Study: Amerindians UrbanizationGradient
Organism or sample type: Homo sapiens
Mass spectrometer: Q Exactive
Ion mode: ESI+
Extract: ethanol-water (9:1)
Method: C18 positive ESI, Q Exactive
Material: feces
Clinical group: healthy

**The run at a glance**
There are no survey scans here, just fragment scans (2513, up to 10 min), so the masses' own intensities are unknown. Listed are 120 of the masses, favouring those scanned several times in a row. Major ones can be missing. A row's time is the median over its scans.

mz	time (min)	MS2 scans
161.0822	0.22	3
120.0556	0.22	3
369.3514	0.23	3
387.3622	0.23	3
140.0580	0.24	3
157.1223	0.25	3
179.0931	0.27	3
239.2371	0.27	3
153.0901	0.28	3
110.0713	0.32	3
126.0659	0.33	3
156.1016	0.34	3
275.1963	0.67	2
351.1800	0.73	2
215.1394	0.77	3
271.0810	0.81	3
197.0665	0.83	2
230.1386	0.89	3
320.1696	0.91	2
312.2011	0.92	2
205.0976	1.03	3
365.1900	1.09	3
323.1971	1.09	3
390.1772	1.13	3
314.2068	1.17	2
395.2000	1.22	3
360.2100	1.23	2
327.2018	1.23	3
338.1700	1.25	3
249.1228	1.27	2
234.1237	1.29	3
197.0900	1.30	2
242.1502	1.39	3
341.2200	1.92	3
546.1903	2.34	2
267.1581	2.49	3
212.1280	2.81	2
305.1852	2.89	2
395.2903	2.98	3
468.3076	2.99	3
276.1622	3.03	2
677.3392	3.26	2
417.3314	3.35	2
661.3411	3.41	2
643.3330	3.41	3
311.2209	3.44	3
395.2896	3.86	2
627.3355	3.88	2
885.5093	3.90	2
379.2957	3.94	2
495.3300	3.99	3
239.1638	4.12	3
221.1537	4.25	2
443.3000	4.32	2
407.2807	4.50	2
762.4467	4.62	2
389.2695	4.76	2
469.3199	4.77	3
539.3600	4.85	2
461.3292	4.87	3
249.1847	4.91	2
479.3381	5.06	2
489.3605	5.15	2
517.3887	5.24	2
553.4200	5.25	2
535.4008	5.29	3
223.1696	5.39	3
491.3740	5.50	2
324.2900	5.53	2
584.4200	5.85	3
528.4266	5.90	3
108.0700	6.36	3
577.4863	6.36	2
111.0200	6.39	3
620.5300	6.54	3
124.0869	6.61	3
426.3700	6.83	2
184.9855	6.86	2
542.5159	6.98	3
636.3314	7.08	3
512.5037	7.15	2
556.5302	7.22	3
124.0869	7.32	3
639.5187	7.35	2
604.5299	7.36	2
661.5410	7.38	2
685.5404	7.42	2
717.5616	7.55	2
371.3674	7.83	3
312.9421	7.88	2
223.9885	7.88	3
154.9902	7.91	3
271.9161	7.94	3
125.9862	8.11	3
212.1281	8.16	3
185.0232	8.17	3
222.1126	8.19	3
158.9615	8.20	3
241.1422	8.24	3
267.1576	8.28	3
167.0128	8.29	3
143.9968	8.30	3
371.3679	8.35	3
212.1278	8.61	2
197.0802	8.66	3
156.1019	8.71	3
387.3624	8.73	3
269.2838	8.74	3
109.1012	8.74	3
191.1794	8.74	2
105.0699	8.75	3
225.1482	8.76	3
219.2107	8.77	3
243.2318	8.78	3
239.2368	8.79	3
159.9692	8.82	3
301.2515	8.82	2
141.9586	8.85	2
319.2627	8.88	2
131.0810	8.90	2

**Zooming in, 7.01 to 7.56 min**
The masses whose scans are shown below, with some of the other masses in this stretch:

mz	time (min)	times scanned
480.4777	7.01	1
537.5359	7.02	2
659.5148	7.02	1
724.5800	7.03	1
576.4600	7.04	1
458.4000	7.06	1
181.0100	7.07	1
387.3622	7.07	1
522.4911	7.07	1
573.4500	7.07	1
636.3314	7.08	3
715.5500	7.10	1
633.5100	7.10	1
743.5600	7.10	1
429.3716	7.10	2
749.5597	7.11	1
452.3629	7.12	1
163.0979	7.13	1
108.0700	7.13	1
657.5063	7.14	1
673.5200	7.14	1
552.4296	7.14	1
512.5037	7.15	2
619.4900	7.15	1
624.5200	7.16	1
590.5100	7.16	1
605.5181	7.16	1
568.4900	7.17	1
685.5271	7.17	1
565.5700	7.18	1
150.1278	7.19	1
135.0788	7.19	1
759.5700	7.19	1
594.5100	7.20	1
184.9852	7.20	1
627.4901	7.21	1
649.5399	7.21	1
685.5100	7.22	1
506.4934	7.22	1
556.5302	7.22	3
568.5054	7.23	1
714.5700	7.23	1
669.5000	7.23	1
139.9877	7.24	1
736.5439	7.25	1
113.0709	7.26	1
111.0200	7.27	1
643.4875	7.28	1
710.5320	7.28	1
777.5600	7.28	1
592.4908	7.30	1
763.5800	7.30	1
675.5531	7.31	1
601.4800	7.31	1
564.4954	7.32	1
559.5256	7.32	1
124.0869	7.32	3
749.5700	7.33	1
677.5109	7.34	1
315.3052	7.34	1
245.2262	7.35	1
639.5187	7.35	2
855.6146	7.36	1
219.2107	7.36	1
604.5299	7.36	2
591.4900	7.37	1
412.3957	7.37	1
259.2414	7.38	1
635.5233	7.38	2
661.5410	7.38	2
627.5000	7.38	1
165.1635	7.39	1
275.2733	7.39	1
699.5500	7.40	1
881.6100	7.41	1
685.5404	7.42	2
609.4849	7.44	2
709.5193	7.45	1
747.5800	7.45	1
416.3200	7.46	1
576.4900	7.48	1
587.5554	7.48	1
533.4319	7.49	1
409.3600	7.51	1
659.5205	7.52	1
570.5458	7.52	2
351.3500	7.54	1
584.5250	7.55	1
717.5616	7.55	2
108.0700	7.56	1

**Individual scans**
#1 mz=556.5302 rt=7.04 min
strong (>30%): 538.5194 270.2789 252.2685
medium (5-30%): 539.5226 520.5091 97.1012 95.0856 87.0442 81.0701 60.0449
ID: Ion C34H70NO4+, likely [M+H]+ of C34H69NO4; structure open. Estimated probability 0.97.
Peaks:
  m/z 60.0449 C2H6NO+
  m/z 81.0701 C6H9+
  m/z 87.0442 C4H7O2+
  m/z 95.0856 C7H11+
  m/z 97.1012 C7H13+
  m/z 252.2685 C17H34N+
  m/z 270.2789 C17H36NO+
  m/z 520.5091 C34H66NO2+ (loss of 2 H2O)
  m/z 538.5194 C34H68NO3+ (loss of H2O)

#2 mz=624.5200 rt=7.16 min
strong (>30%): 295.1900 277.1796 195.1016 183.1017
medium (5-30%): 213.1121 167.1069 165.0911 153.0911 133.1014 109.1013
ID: Tentative composition C37H70NO6+. Estimated probability 0.52.
Peaks:
  m/z 109.1013 C8H13+
  m/z 153.0911 C9H13O2+
  m/z 165.0911 C10H13O2+
  m/z 167.1069 C10H15O2+
  m/z 183.1017 C10H15O3+
  m/z 195.1016 C11H15O3+
  m/z 213.1121 C11H17O4+
  m/z 277.1796 C17H25O3+
  m/z 295.1900 C17H27O4+

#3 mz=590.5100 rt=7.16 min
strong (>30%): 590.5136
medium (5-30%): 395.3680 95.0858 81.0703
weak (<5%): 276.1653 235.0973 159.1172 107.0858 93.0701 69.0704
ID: The ion is C35H69NNaO4+. This ion alone may not settle the call. Estimated probability 0.96.
Peaks:
  m/z 69.0704 C5H9+
  m/z 81.0703 C6H9+
  m/z 93.0701 C7H9+
  m/z 95.0858 C7H11+
  m/z 107.0858 C8H11+
  m/z 159.1172 C12H15+
  m/z 590.5136 precursor

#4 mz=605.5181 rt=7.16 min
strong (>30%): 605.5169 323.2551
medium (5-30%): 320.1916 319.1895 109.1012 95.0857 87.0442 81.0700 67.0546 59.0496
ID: Fragments with one fitting formula: 109.1012 C8H13+, 95.0857 C7H11+, 87.0442 C4H7O2+, 81.0700 C6H9+, 67.0546 C5H7+, 59.0496 C3H7O+.

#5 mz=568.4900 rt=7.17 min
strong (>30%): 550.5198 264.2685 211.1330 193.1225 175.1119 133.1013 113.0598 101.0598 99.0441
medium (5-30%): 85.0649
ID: Ion C34H66NO5+, likely [M+H]+ of C34H65NO5; structure open. This scan alone may not settle the call. Estimated probability 0.71.
Ranked candidates for C34H65NO5 [M+H]+:
  0.30 CC(C)CCCCCCCCCCCC(=O)OC(CCCCCCCCCCCC(C)C)CC(=O)NCC(=O)O
  0.70 other
Peaks:
  m/z 85.0649 C5H9O+
  m/z 99.0441 C5H7O2+
  m/z 101.0598 C5H9O2+
  m/z 113.0598 C6H9O2+
  m/z 175.1119 C12H15O+
  m/z 193.1225 C12H17O2+
  m/z 211.1330 C12H19O3+
  m/z 264.2685 C18H34N+

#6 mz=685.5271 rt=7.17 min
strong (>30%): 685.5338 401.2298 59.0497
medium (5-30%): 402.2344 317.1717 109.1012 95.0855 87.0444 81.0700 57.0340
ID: Fragments with one fitting formula: 109.1012 C8H13+, 95.0855 C7H11+, 87.0444 C4H7O2+, 81.0700 C6H9+, 59.0497 C3H7O+, 57.0340 C3H5O+.

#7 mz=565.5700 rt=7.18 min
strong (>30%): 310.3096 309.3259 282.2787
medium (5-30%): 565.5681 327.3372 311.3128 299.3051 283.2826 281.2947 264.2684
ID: [M+H]+ of C36H72N2O2; probably N-[2-(hexadecanoylamino)ethyl]octadecanamide, CCCCCCCCCCCCCCCCCC(=O)NCCNC(=O)CCCCCCCCCCCCCCC or a near isomer. Estimated probability 0.73. Likely class: Fatty Acyls.
Peaks:
  m/z 264.2684 C18H34N+
  m/z 281.2947 C18H37N2+
  m/z 282.2787 C18H36NO+
  m/z 299.3051 C18H39N2O+
  m/z 309.3259 C20H41N2+
  m/z 310.3096 C20H40NO+
  m/z 327.3372 C20H43N2O+
  m/z 565.5681 precursor

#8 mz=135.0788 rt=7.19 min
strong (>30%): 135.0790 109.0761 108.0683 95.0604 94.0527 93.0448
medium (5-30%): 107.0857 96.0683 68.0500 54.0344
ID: Losses from the precursor: HCN to 108.0683. Fragments with one fitting formula: 107.0857 C8H11+, 95.0604 C5H7N2+, 93.0448 C5H5N2+, 68.0500 C4H6N+.

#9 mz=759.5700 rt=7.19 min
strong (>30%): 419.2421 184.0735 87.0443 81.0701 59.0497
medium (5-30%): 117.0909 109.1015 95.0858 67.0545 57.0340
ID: Tentative formulas, best first: C46H80O6P+ 0.16. Fragments with one fitting formula: 109.1015 C8H13+, 95.0858 C7H11+, 87.0443 C4H7O2+, 81.0701 C6H9+, 67.0545 C5H7+, 59.0497 C3H7O+, 57.0340 C3H5O+.

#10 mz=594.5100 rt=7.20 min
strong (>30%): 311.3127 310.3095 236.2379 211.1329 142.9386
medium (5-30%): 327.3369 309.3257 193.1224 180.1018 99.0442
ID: Tentative composition C36H68NO5+. This scan alone may not settle the call. Estimated probability 0.71.
Peaks:
  m/z 99.0442 C5H7O2+
  m/z 180.1018 C10H14NO2+
  m/z 193.1224 C12H17O2+
  m/z 211.1329 C12H19O3+
  m/z 236.2379 C16H30N+
  m/z 310.3095 C20H40NO+

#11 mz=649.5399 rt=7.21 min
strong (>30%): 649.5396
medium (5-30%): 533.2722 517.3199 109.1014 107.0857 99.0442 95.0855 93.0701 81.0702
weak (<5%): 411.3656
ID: Fragments with one fitting formula: 109.1014 C8H13+, 107.0857 C8H11+, 95.0855 C7H11+, 93.0701 C7H9+, 81.0702 C6H9+.

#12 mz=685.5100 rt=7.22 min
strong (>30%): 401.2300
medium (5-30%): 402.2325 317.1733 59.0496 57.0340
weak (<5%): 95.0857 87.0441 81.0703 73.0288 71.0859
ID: Tentative formulas, best first: C36H69N4O8+ 0.14. Fragments with one fitting formula: 59.0496 C3H7O+, 57.0340 C3H5O+.

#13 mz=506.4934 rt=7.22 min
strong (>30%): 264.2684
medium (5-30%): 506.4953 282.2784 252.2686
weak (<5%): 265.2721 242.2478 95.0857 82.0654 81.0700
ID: Level 3: Cer 18:1;O2/15:0 | C33H65NO3 | [M+H-H2O]+. Double-bond positions are not determined.
Peaks:
  m/z 82.0654 C5H8N+
  m/z 252.2686 C17H34N+
  m/z 264.2684 C18H34N+
  m/z 282.2784 C18H36NO+
  m/z 506.4953 precursor

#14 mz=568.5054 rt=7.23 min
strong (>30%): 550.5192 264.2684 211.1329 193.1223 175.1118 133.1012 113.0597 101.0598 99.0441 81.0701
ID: Tentative formulas, best first: C38H66NO2+ 0.16. Fragments with one fitting formula: 81.0701 C6H9+.

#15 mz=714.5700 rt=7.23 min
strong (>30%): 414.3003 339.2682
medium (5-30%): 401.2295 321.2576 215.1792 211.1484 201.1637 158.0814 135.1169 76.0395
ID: Ion C44H76NO6+, likely [M+H]+ of C44H75NO6; structure open. Estimated probability 0.80. Likely class: Steroids and steroid derivatives.
Ranked candidates for C44H75NO6 [M+H]+:
  0.12 CCCCCCCCC=CCCCCCCCC(=O)OC1CCC2(C)C(CCC3C2CC(O)C2(C)C(C(C)CCC(=O)NCC(=O)O)CCC32)C1 (in silico)
  0.04 CCCCCCCCC=CCCCCCCCC(=O)OC1CC2CC(O)CCC2(C)C2CCC3(C)C(C(C)CCC(=O)NCC(=O)O)CCC3C12 (in silico)
  0.84 other
Peaks:
  m/z 76.0395 C2H6NO2+
  m/z 135.1169 C10H15+
  m/z 158.0814 C7H12NO3+
  m/z 201.1637 C15H21+
  m/z 211.1484 C16H19+
  m/z 215.1792 C16H23+
  m/z 321.2576 C24H33+
  m/z 339.2682 C24H35O+
  m/z 414.3003 C26H40NO3+

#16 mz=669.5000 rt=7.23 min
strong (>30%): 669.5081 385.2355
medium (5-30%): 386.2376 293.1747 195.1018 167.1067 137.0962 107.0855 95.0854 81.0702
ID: Fragments with one fitting formula: 107.0855 C8H11+, 95.0854 C7H11+, 81.0702 C6H9+.

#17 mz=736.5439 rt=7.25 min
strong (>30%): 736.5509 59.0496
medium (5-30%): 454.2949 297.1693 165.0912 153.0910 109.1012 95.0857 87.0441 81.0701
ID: Tentative formulas, best first: C39H79NO9P+ 0.26. Fragments with one fitting formula: 109.1012 C8H13+, 95.0857 C7H11+, 87.0441 C4H7O2+, 81.0701 C6H9+, 59.0496 C3H7O+.

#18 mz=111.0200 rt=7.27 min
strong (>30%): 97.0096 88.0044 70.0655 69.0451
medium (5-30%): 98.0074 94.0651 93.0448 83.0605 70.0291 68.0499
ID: Unknown.

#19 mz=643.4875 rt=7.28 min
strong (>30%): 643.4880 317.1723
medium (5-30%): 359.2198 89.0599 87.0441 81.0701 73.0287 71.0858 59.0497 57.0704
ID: Tentative formulas, best first: C35H67N2O8+ 0.20. Fragments with one fitting formula: 89.0599 C4H9O2+, 87.0441 C4H7O2+, 81.0701 C6H9+, 73.0287 C3H5O2+, 71.0858 C5H11+, 59.0497 C3H7O+, 57.0704 C4H9+.

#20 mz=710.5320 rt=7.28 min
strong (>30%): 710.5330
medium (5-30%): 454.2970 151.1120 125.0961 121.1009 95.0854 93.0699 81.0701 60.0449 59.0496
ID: Tentative formulas, best first: C39H72N3O8+ 0.19. Fragments with one fitting formula: 95.0854 C7H11+, 93.0699 C7H9+, 81.0701 C6H9+, 60.0449 C2H6NO+, 59.0496 C3H7O+.

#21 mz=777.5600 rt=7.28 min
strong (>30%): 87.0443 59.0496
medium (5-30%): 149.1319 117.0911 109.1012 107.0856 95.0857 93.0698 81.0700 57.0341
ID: Fragments with one fitting formula: 149.1319 C11H17+, 109.1012 C8H13+, 107.0856 C8H11+, 95.0857 C7H11+, 93.0698 C7H9+, 87.0443 C4H7O2+, 81.0700 C6H9+, 59.0496 C3H7O+, 57.0341 C3H5O+.

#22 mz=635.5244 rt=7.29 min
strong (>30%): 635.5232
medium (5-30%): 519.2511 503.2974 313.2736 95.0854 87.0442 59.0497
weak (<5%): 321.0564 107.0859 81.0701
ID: Tentative composition C39H71O6+. Estimated probability 0.61.
Peaks:
  m/z 59.0497 C3H7O+
  m/z 81.0701 C6H9+
  m/z 87.0442 C4H7O2+
  m/z 95.0854 C7H11+
  m/z 107.0859 C8H11+
  m/z 313.2736 C19H37O3+
  m/z 635.5232 precursor

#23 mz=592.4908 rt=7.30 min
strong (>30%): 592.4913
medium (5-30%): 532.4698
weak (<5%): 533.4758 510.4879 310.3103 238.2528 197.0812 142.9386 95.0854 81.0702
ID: Ion C34H67NNaO5+, likely [M+Na]+ of C34H67NO5; structure open. This ion alone may not settle the call. Estimated probability 0.79.
Peaks:
  m/z 81.0702 C6H9+
  m/z 95.0854 C7H11+
  m/z 197.0812 C10H13O4+
  m/z 238.2528 C16H32N+
  m/z 310.3103 C20H40NO+
  m/z 510.4879 C32H64NO3+ (loss of C2H3NaO2)
  m/z 532.4698 C32H63NNaO3+ (loss of C2H4O2)
  m/z 592.4913 precursor

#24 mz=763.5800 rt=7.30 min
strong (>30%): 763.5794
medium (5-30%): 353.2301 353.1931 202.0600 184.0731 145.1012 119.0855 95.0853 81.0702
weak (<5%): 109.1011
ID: Fragments with one fitting formula: 145.1012 C11H13+, 119.0855 C9H11+, 109.1011 C8H13+, 95.0853 C7H11+, 81.0702 C6H9+.

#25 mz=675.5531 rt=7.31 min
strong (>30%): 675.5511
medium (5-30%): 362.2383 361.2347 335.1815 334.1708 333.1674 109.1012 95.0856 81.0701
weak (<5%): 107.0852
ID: Fragments with one fitting formula: 109.1012 C8H13+, 107.0852 C8H11+, 95.0856 C7H11+, 81.0701 C6H9+.

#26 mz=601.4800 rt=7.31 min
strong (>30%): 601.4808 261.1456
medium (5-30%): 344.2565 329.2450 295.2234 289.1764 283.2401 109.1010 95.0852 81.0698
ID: Tentative formulas, best first: C33H65N2O7+ 0.12. Fragments with one fitting formula: 109.1010 C8H13+, 95.0852 C7H11+, 81.0698 C6H9+.

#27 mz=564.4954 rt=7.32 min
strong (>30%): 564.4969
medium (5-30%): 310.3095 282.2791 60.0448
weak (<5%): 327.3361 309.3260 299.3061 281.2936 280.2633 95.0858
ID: [M+Na]+ of Cer 33:0;O3, C33H67NO4. This ion alone may not settle the call. Estimated probability 0.91.
Peaks:
  m/z 60.0448 C2H6NO+
  m/z 95.0858 C7H11+
  m/z 280.2633 C18H34NO+
  m/z 282.2791 C18H36NO+
  m/z 310.3095 C20H40NO+
  m/z 564.4969 precursor

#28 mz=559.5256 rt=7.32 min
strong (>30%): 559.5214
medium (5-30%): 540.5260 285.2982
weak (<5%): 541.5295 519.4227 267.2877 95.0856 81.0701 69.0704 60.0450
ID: Fragments with one fitting formula: 95.0856 C7H11+, 81.0701 C6H9+, 69.0704 C5H9+, 60.0450 C2H6NO+.

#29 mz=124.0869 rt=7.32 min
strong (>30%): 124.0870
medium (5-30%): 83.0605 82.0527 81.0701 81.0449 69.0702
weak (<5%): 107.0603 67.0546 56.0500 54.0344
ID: The ion is C6H10N3+. Estimated probability 1.00.
Peaks:
  m/z 54.0344 C3H4N+ (loss of C3H6N2)
  m/z 56.0500 C3H6N+ (loss of C3H4N2)
  m/z 67.0546 C5H7+ (loss of CH3N3)
  m/z 69.0702 C5H9+ (loss of CHN3)
  m/z 81.0449 C4H5N2+ (loss of C2H5N)
  m/z 83.0605 C4H7N2+ (loss of C2H3N)
  m/z 107.0603 C6H7N2+ (loss of NH3)
  m/z 124.0870 precursor

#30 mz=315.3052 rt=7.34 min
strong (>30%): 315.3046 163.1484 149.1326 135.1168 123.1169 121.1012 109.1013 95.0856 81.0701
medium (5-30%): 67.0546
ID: The ion is C23H39+. Estimated probability 0.99.
Peaks:
  m/z 67.0546 C5H7+
  m/z 81.0701 C6H9+
  m/z 95.0856 C7H11+
  m/z 109.1013 C8H13+
  m/z 123.1169 C9H15+
  m/z 135.1168 C10H15+
  m/z 149.1326 C11H17+
  m/z 163.1484 C12H19+
  m/z 315.3046 precursor

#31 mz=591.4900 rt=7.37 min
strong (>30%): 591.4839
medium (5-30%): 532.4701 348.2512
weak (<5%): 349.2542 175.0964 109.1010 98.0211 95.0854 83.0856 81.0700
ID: Fragments with one fitting formula: 109.1010 C8H13+, 95.0854 C7H11+, 83.0856 C6H11+, 81.0700 C6H9+.

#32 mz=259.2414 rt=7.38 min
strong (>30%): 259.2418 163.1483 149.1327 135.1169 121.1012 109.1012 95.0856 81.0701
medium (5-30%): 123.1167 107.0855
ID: The ion is C19H31+. Estimated probability 1.00.
Peaks:
  m/z 81.0701 C6H9+
  m/z 95.0856 C7H11+
  m/z 107.0855 C8H11+
  m/z 109.1012 C8H13+
  m/z 123.1167 C9H15+
  m/z 135.1169 C10H15+
  m/z 149.1327 C11H17+
  m/z 163.1483 C12H19+ (loss of C7H12)
  m/z 259.2418 precursor

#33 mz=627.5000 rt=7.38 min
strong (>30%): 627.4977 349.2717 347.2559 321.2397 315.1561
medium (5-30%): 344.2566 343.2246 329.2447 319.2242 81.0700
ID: Ion C38H68NaO5+, likely [M+Na]+ of C38H68O5; structure open. Estimated probability 0.79.
Peaks:
  m/z 81.0700 C6H9+
  m/z 315.1561 C17H24NaO4+
  m/z 319.2242 C18H32NaO3+
  m/z 321.2397 C18H34NaO3+
  m/z 329.2447 C20H34NaO2+
  m/z 343.2246 C20H32NaO3+
  m/z 347.2559 C20H36NaO3+
  m/z 349.2717 C20H38NaO3+
  m/z 627.4977 precursor

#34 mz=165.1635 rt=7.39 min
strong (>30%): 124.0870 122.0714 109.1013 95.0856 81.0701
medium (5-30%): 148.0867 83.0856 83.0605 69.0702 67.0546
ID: The ion is C12H21+. Estimated probability 1.00.
Ranked candidates for C12H22O [M+H-H2O]+:
  0.06 Geosmin, CC1CCCC2(C)CCCCC12O
  0.06 dodeca-3,5-dien-2-ol, CCCCCCC=CC=CC(C)O
  0.03 CCC=CC=CC(O)CCCCC (in silico)
  0.85 other
Peaks:
  m/z 67.0546 C5H7+ (loss of C7H14)
  m/z 69.0702 C5H9+ (loss of C7H12)
  m/z 81.0701 C6H9+ (loss of C6H12)
  m/z 83.0856 C6H11+ (loss of C6H10)
  m/z 95.0856 C7H11+ (loss of C5H10)
  m/z 109.1013 C8H13+ (loss of C4H8)

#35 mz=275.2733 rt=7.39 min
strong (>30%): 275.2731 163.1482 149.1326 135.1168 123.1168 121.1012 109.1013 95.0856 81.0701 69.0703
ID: The ion is C20H35+. Estimated probability 1.00.
Peaks:
  m/z 69.0703 C5H9+
  m/z 81.0701 C6H9+
  m/z 95.0856 C7H11+
  m/z 109.1013 C8H13+
  m/z 123.1168 C9H15+
  m/z 135.1168 C10H15+
  m/z 149.1326 C11H17+
  m/z 163.1482 C12H19+
  m/z 275.2731 precursor

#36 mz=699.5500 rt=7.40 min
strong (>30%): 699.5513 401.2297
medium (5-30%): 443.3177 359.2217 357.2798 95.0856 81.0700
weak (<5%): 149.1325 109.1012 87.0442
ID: Fragments with one fitting formula: 149.1325 C11H17+, 109.1012 C8H13+, 95.0856 C7H11+, 87.0442 C4H7O2+, 81.0700 C6H9+.

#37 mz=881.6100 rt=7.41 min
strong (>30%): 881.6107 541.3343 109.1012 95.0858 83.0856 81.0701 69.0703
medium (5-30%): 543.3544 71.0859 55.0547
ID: Fragments with one fitting formula: 109.1012 C8H13+, 95.0858 C7H11+, 83.0856 C6H11+, 81.0701 C6H9+, 71.0859 C5H11+, 69.0703 C5H9+, 55.0547 C4H7+.

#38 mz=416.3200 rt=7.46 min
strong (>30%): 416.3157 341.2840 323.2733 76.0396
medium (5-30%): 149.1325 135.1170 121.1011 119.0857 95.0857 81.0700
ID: Fragments with one fitting formula: 149.1325 C11H17+, 135.1170 C10H15+, 119.0857 C9H11+, 95.0857 C7H11+, 81.0700 C6H9+, 76.0396 C2H6NO2+.

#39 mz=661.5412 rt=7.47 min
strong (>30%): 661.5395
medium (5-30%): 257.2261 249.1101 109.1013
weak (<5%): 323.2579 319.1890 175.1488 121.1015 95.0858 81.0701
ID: Tentative composition C39H74NaO6+. This scan alone may not settle the call. Estimated probability 0.71.
Peaks:
  m/z 81.0701 C6H9+
  m/z 95.0858 C7H11+
  m/z 109.1013 C8H13+
  m/z 175.1488 C13H19+
  m/z 249.1101 C12H18NaO4+
  m/z 257.2261 C19H29+
  m/z 661.5395 precursor

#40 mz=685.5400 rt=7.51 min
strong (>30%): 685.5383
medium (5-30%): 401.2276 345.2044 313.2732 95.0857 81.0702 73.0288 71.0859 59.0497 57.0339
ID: Fragments with one fitting formula: 95.0857 C7H11+, 81.0702 C6H9+, 73.0288 C3H5O2+, 71.0859 C5H11+, 59.0497 C3H7O+, 57.0339 C3H5O+.

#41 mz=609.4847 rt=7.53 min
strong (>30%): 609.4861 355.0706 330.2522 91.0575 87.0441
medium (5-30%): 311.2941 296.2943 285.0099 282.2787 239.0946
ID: Tentatively the lipid FA 36:5;O2 ethyl ester (C38H66O4, [M+Na]+). This ion alone may not settle the call. Estimated probability 0.62.
Peaks:
  m/z 87.0441 C4H7O2+
  m/z 311.2941 C20H39O2+
  m/z 609.4861 precursor

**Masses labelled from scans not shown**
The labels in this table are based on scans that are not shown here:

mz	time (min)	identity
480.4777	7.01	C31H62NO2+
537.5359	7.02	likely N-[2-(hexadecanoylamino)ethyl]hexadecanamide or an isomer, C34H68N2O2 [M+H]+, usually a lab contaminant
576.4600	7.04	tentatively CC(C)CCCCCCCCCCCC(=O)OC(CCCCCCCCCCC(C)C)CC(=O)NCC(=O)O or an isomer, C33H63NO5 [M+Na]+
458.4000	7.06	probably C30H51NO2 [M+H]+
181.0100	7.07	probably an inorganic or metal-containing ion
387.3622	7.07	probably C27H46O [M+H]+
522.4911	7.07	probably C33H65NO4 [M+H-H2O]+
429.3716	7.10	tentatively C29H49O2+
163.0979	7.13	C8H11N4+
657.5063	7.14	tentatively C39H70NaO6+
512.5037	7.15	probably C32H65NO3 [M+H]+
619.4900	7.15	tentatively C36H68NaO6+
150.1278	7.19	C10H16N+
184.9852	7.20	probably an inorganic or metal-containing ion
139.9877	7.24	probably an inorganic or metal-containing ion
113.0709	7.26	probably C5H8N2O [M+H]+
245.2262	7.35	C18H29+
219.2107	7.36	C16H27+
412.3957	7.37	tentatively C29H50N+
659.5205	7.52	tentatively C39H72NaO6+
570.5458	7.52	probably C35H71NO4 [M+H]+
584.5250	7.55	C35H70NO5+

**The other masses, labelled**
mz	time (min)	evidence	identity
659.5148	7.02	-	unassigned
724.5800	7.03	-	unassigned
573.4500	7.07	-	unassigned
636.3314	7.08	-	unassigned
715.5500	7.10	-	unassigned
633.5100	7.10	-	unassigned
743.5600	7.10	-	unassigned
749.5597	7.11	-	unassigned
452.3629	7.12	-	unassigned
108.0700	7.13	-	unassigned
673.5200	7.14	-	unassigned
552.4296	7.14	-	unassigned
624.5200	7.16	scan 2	tentatively C37H70NO6+
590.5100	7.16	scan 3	probably C35H69NNaO4+
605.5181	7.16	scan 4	unassigned
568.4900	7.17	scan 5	probably C34H65NO5 [M+H]+
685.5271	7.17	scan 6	unassigned
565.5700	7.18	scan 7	likely N-[2-(hexadecanoylamino)ethyl]octadecanamide or an isomer, C36H72N2O2 [M+H]+, usually a lab contaminant
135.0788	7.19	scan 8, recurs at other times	unassigned (perhaps background, or a peak's tail)
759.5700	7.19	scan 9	unassigned
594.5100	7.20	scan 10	tentatively C36H68NO5+
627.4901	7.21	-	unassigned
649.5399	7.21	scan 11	unassigned
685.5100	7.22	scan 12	unassigned
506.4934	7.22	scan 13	Cer 18:1;O2/15:0, C33H65NO3 [M+H-H2O]+
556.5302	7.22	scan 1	probably C34H69NO4 [M+H]+
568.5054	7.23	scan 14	unassigned
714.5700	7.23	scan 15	probably C44H75NO6 [M+H]+
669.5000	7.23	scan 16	unassigned
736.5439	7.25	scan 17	unassigned
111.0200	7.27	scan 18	unassigned
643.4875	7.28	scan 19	unassigned
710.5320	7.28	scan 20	unassigned
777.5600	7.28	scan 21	unassigned
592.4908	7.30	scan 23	probably C34H67NO5 [M+Na]+
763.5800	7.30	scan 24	unassigned
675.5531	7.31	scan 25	unassigned
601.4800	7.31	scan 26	unassigned
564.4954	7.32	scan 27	likely Cer 33:0;O3, C33H67NO4 [M+Na]+
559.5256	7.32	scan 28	unassigned
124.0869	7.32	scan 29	C6H10N3+
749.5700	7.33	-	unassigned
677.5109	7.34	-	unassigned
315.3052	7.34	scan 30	C23H39+
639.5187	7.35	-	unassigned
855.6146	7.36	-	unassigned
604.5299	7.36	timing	probably [M+NH4]+ of the molecule that gives 609.4849 (tentatively FA 36:5;O2 ethyl ester)
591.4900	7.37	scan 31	unassigned
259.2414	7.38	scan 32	C19H31+
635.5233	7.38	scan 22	tentatively C39H71O6+
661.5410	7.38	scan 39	tentatively C39H74NaO6+
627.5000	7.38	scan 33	probably C38H68O5 [M+Na]+
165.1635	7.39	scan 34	C12H21+
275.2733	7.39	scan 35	C20H35+
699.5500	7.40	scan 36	unassigned
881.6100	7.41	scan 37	unassigned
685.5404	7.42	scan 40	unassigned
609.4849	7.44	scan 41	tentatively FA 36:5;O2 ethyl ester, C38H66O4 [M+Na]+
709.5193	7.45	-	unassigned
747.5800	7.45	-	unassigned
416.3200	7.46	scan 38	unassigned
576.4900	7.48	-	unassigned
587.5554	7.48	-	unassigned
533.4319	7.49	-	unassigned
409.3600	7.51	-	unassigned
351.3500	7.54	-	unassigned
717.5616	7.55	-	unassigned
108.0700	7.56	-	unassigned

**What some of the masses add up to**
- At 7.44 min, 2 masses probably come from one molecule, tentatively FA 36:5;O2 ethyl ester (C38H66O4): 609.4849 [M+Na]+ and 604.5299 [M+NH4]+.